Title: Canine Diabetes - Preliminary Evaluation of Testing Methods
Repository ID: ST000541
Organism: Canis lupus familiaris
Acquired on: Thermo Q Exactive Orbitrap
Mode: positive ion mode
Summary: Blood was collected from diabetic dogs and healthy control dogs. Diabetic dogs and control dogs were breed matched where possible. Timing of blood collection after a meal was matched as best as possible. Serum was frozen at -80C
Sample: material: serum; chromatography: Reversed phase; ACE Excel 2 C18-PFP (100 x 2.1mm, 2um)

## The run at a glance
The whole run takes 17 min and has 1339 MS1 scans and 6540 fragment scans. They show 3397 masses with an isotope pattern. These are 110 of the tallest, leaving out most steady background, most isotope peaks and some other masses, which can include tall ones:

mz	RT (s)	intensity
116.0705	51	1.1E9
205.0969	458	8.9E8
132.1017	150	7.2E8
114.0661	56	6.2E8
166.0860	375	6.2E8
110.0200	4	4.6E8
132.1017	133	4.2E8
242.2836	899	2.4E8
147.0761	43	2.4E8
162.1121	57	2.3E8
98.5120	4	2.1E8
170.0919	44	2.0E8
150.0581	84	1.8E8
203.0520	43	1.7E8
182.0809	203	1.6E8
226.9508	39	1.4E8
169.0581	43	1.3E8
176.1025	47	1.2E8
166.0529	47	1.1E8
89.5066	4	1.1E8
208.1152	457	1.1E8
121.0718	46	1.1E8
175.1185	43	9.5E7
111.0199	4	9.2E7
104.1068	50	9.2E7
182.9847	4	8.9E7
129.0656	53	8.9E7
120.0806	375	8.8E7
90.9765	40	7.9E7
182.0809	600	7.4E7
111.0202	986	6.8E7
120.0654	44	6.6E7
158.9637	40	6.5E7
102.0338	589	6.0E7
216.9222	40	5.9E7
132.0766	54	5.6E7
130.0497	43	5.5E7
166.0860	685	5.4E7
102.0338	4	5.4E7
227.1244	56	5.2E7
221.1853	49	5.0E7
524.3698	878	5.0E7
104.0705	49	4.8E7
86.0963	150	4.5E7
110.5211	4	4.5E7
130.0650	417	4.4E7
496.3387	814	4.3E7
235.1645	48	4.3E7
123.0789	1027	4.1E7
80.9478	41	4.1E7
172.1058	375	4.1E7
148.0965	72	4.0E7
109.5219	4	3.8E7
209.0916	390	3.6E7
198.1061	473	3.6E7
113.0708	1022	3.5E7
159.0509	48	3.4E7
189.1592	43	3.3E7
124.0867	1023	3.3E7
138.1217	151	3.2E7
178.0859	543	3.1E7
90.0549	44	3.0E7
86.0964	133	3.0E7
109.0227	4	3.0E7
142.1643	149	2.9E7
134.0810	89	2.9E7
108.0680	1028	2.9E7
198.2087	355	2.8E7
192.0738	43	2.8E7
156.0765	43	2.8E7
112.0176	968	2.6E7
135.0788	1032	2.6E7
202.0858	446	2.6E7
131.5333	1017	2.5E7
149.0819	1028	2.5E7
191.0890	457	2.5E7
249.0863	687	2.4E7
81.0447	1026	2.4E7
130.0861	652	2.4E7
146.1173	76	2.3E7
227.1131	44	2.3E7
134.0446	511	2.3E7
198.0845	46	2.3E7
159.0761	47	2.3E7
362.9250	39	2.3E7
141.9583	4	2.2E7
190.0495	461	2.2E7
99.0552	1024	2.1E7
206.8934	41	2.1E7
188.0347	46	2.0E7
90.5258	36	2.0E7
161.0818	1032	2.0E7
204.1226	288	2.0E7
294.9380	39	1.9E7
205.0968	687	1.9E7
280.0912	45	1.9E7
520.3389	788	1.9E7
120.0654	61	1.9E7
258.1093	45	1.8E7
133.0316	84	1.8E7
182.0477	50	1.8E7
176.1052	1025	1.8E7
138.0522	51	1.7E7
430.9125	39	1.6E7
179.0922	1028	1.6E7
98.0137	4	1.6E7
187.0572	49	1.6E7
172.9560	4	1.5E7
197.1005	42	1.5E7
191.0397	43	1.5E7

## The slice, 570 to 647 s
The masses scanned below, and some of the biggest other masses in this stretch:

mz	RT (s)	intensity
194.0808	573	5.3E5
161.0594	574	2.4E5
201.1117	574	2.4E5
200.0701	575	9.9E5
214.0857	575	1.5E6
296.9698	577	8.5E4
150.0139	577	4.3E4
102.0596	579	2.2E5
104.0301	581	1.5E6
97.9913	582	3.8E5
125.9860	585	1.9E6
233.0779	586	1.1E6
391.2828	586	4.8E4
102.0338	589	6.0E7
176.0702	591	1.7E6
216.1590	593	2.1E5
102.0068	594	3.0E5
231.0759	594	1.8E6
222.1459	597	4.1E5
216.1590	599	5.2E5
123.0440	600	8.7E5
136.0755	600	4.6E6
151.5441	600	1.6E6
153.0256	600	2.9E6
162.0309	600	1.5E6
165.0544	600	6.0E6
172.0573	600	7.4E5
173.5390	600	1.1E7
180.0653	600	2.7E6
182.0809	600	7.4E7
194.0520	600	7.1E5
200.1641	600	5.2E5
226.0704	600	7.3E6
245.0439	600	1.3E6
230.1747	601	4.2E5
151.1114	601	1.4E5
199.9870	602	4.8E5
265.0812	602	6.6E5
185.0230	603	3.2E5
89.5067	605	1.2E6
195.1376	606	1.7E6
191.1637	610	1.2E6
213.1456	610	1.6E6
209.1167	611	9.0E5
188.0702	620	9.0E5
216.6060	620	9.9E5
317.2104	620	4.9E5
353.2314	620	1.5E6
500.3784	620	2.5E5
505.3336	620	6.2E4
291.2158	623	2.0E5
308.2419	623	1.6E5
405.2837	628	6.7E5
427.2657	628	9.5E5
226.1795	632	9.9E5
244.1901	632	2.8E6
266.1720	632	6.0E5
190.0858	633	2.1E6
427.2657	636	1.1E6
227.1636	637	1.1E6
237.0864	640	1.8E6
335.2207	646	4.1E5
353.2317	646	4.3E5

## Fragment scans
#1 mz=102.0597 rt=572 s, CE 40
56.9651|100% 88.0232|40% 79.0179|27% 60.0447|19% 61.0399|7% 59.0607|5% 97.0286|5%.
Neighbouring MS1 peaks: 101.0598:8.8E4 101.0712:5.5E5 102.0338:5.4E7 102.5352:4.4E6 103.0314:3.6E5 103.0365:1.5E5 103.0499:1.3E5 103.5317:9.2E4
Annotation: No formula scored well. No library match. The spectrum may be mixed.

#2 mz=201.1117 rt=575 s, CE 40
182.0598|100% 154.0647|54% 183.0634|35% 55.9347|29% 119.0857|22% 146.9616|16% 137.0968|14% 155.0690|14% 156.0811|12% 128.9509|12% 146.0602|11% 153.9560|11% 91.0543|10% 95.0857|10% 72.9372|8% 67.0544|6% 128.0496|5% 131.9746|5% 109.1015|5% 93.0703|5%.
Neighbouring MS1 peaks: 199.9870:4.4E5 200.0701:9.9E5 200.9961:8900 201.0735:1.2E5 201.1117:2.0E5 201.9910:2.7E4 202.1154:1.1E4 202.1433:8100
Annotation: Ion formula probably C10H17O4+. The call may need more than this one scan. Much of the strong signal is not assigned to this ion.

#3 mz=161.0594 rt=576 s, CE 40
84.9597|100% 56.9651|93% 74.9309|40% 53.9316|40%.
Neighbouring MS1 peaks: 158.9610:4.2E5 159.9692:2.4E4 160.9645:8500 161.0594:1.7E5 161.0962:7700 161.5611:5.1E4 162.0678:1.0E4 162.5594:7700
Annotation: Ion formula probably C10H9O2+. Much of the strong signal is not assigned to this ion.

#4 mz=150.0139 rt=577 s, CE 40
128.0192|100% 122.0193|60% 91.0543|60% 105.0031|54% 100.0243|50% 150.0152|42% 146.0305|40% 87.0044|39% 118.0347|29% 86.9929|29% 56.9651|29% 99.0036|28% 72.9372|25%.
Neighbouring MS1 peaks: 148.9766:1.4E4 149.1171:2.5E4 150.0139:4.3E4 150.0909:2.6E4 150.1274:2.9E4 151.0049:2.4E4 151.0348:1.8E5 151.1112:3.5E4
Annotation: Precursor loses CO to 122.0193. No formula scored well. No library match. The spectrum may be mixed.

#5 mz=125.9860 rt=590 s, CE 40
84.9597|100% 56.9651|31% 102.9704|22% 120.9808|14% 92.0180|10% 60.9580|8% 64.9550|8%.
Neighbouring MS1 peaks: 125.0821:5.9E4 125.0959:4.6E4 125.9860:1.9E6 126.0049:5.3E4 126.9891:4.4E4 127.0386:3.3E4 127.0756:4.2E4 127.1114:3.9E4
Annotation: Likely inorganic or metal-containing ion. (p = 0.80)

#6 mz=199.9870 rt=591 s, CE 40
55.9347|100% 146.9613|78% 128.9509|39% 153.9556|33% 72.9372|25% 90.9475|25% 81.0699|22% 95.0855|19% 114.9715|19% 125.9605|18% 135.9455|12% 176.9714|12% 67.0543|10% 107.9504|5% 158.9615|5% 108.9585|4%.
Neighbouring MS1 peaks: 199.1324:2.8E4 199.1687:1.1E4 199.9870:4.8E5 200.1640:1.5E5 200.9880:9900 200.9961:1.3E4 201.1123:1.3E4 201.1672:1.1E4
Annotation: Likely inorganic or metal-containing ion. (p = 0.80)

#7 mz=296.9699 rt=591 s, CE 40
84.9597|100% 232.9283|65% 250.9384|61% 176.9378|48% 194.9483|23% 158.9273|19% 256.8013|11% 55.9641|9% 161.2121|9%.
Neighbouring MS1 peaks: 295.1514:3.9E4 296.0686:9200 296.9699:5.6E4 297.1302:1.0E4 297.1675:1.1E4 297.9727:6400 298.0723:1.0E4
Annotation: Likely inorganic or metal-containing ion. (p = 0.80)

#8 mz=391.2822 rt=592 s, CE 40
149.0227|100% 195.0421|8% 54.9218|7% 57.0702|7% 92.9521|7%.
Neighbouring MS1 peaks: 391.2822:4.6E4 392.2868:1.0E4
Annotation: Ion formula probably C24H39O4+. (p = 0.52).
Annotated peaks:
57.0702 = C4H9+
149.0227 = C8H5O3+

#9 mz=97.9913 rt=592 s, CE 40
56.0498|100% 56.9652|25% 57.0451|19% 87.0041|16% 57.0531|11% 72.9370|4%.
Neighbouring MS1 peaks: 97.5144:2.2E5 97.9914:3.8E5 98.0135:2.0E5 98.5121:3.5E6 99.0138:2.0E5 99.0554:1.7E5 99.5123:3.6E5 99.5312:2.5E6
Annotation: No formula scored well. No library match. The spectrum may be mixed.

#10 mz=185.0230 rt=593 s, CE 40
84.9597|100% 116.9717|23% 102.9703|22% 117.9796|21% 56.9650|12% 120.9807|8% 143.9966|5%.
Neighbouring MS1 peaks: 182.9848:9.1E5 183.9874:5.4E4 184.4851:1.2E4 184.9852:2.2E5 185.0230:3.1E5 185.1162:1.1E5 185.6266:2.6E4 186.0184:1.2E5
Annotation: Likely inorganic or metal-containing ion. (p = 0.80) The spectrum may be mixed.

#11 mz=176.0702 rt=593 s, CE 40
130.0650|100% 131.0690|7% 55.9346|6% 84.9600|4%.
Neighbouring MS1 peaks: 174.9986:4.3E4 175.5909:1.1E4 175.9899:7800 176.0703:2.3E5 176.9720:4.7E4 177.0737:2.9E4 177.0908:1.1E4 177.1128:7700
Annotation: Precursor loses CH2O2 to 130.0650. Formula candidates: C10H10NO2+ 0.90. Top candidate: [M+H]+ of C10H9NO2. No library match.

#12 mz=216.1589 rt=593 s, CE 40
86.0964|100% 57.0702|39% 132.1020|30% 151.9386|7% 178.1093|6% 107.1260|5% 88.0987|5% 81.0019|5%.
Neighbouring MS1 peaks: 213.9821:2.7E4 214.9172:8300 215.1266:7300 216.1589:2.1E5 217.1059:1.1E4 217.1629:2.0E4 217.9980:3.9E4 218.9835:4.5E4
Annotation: Likely formula C11H21NO3 ([M+H]+, ion C11H22NO3+). (p = 0.98). Class: Carboxylic acids and derivatives.
Annotated peaks:
57.0702 = C4H9+
86.0964 = C5H12N+
132.1020 = C6H14NO2+ (C5H8O lost)

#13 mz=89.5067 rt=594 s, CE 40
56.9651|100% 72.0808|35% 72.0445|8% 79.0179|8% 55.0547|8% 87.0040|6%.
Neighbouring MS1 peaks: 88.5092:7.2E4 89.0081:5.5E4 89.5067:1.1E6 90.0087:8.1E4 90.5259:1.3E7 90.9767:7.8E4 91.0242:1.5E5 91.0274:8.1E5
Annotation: No formula scored well. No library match.

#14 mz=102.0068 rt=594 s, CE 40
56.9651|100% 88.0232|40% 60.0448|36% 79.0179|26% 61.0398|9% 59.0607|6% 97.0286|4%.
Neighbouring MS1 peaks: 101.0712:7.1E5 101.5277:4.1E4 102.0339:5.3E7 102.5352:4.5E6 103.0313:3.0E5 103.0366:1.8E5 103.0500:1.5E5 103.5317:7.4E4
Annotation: No formula scored well. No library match. The spectrum may be mixed.

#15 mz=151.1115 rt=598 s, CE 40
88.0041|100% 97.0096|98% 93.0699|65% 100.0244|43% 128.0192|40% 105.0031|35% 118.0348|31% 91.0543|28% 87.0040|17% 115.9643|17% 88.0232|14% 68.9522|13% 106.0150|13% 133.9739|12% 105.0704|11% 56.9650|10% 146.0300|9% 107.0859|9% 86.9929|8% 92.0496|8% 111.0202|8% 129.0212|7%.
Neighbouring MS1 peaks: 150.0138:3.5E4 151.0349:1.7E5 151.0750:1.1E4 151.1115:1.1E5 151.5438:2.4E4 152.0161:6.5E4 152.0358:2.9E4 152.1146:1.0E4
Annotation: Ion formula probably C10H15O+. Much of the strong signal is not assigned to this ion. The spectrum may be mixed.

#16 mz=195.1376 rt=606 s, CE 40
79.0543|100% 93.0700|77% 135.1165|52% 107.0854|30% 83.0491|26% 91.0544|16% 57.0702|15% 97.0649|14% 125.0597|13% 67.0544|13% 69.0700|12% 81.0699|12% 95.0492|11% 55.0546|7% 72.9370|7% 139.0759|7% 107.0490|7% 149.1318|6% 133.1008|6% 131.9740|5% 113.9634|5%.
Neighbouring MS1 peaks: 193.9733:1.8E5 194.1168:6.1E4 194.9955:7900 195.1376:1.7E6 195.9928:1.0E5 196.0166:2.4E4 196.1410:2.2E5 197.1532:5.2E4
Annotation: Composition C12H19O2+; not identified further. (p = 1.00).
Annotated peaks:
55.0546 = C4H7+
57.0702 = C4H9+
67.0544 = C5H7+
69.0700 = C5H9+
79.0543 = C6H7+
81.0699 = C6H9+
83.0491 = C5H7O+
91.0544 = C7H7+
93.0700 = C7H9+
95.0492 = C6H7O+
97.0649 = C6H9O+ (C6H10O lost)
107.0490 = C7H7O+ (C5H12O lost)
107.0854 = C8H11+ (C4H8O2 lost)
125.0597 = C7H9O2+ (C5H10 lost)
133.1008 = C10H13+ (C2H6O2 lost)
135.1165 = C10H15+ (C2H4O2 lost)
139.0759 = C8H11O2+ (C4H8 lost)
149.1318 = C11H17+ (CH2O2 lost)

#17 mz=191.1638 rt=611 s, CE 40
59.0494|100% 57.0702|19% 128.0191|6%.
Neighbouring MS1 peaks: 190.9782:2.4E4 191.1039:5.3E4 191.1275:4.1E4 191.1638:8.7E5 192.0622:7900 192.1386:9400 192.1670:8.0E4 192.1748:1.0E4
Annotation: Likely formula C10H22O3 ([M+H]+, ion C10H23O3+). (p = 0.93).
Candidates for C10H22O3 [M+H]+, with the chance of each:
1-(1-butoxypropan-2-yloxy)propan-2-ol, CCCCOCC(C)OCC(C)O, p=22%
2-(2-butoxypropoxy)propan-1-ol, CCCCOC(C)COC(C)CO, p=6%
3-(3-butoxypropoxy)propan-1-ol, CCCCOCCCOCCCO (in silico), p=4%
other, p=68%
Annotated peaks:
57.0702 = C4H9+
59.0494 = C3H7O+

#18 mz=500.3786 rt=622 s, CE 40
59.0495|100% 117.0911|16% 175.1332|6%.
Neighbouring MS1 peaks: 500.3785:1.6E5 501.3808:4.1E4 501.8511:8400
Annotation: [M+NH4]+ of C24H50O9, probably PPG (8), CC(O)COC(C)COC(C)COC(C)COC(C)COC(C)COC(C)COC(C)CO. (p = 0.72). Class: Organooxygen compounds.
Candidates for C24H50O9 [M+NH4]+, with the chance of each:
PPG (8), CC(O)COC(C)COC(C)COC(C)COC(C)COC(C)COC(C)COC(C)CO, p=72%
CC(O)COC(C)COC(C)COC(C)COCC(C)OCC(C)OCC(C)OCC(C)O, p=6%
other, p=22%
Annotated peaks:
59.0495 = C3H7O+
117.0911 = C6H13O2+
175.1332 = C9H19O3+

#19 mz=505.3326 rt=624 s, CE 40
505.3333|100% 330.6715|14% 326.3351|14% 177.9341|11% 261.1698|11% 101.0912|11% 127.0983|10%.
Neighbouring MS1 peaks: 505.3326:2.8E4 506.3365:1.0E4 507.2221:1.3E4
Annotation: Elutes with scan 18, and the two masses fit one molecule, C24H50O9, as [M+NH4]+ there and [M+Na]+ here. So this ion is probably C24H50NaO9+.

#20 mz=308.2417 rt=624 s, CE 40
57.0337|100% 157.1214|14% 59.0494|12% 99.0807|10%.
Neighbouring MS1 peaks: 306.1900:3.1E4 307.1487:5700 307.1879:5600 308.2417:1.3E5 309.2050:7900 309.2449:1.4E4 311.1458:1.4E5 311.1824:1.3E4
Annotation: Likely formula C15H30O5 ([M+NH4]+, ion C15H34NO5+). (p = 0.95).
Candidates for C15H30O5 [M+NH4]+, with the chance of each:
C=CCOCC(C)OCC(C)OCC(C)OCC(C)O, p=44%
2-[2-[2-(2-prop-2-enoxypropoxy)propoxy]propoxy]propan-1-ol, C=CCOC(C)COC(C)COC(C)COC(C)CO, p=9%
CC1COC(C)COC(C)COC(C)COC(C)CO1 (in silico), p=3%
other, p=44%
Annotated peaks:
57.0337 = C3H5O+
59.0494 = C3H7O+
99.0807 = C6H11O+
157.1214 = C9H17O2+

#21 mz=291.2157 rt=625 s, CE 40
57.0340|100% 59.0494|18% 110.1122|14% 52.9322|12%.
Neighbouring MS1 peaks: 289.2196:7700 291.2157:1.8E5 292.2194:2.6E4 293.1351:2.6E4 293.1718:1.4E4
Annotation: Comes out with scan 20, and together they fit one molecule, C15H30O5, as [M+NH4]+ there and [M+H]+ here. That would make the ion C15H31O5+.
Annotated peaks:
57.0340 = C3H5O+
59.0494 = C3H7O+

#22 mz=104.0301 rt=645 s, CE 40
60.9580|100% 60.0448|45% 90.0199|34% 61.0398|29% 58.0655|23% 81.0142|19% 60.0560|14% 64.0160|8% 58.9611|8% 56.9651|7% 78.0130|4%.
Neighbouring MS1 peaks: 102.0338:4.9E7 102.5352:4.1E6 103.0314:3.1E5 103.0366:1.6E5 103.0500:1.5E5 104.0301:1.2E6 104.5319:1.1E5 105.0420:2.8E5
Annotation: No formula scored well. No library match.

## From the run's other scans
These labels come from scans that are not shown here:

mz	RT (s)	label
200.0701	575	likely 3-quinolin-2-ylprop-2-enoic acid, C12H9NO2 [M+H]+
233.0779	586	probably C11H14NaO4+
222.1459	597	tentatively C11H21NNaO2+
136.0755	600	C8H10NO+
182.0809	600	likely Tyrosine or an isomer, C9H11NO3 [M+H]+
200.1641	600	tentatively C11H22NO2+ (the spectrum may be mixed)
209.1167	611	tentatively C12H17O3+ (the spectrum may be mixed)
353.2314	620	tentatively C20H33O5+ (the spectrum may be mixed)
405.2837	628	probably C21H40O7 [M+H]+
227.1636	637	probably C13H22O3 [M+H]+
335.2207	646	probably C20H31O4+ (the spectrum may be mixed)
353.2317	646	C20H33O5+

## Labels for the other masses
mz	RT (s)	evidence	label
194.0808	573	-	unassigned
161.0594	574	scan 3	tentatively C10H9O2+ (the spectrum may be mixed)
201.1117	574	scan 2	tentatively C10H17O4+ (the spectrum may be mixed)
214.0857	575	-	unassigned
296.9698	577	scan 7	probably an inorganic or metal-containing ion
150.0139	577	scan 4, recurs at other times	unassigned (perhaps background, or a peak's tail)
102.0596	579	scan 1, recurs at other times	unassigned (perhaps background, or a peak's tail)
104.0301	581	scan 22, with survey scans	probably an isotope peak of 102.0338
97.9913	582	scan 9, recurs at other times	unassigned (perhaps background, or a peak's tail)
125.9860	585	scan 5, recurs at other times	probably an inorganic or metal-containing ion (perhaps background, or a peak's tail)
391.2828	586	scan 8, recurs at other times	tentatively C24H39O4+ (perhaps background, or a peak's tail)
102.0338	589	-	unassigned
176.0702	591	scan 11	unassigned
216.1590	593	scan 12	probably C11H21NO3 [M+H]+
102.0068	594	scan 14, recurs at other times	unassigned (perhaps background, or a peak's tail)
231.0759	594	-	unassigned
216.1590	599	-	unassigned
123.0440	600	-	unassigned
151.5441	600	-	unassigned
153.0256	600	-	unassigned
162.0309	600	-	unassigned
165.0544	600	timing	probably [M+H-NH3]+ of the molecule that gives 182.0809 (likely Tyrosine or an isomer)
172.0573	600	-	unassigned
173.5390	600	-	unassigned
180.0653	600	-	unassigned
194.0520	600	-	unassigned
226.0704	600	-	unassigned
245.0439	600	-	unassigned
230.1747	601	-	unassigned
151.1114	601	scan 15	tentatively C10H15O+ (the spectrum may be mixed)
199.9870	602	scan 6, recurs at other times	probably an inorganic or metal-containing ion (perhaps background, or a peak's tail)
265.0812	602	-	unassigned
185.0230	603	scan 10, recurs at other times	probably an inorganic or metal-containing ion (perhaps background, or a peak's tail)
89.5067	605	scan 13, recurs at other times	unassigned (perhaps background, or a peak's tail)
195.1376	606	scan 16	C12H19O2+
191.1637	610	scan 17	probably C10H22O3 [M+H]+
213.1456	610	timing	probably [M+Na]+ of the molecule that gives 191.1637 (C10H22O3)
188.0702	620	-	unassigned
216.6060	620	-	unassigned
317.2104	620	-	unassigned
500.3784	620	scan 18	likely PPG (8), C24H50O9 [M+NH4]+, usually a lab contaminant
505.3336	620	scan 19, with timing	probably [M+Na]+ of the molecule that gives 500.3784 (likely PPG (8)), usually a lab contaminant
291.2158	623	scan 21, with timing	probably [M+H]+ of the molecule that gives 308.2419 (C15H30O5)
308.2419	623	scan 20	probably C15H30O5 [M+NH4]+
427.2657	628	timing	probably [M+Na]+ of the molecule that gives 405.2837 (C21H40O7)
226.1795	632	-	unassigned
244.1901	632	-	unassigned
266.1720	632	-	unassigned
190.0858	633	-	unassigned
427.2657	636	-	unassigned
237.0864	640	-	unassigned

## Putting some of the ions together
- At 600 s, 2 masses probably come from one molecule, likely Tyrosine or an isomer (C9H11NO3): 182.0809 [M+H]+ and 165.0544 [M+H-NH3]+.
- At 610 s, 2 masses probably come from one molecule, C10H22O3: 191.1637 [M+H]+ and 213.1456 [M+Na]+.
- At 620 s, 2 masses probably come from one molecule, likely PPG (8) (C24H50O9), usually a lab contaminant: 500.3784 [M+NH4]+ and 505.3336 [M+Na]+.
- At 623 s, 2 masses probably come from one molecule, C15H30O5: 308.2419 [M+NH4]+ and 291.2158 [M+H]+.
- At 628 s, 2 masses probably come from one molecule, C21H40O7: 405.2837 [M+H]+ and 427.2657 [M+Na]+.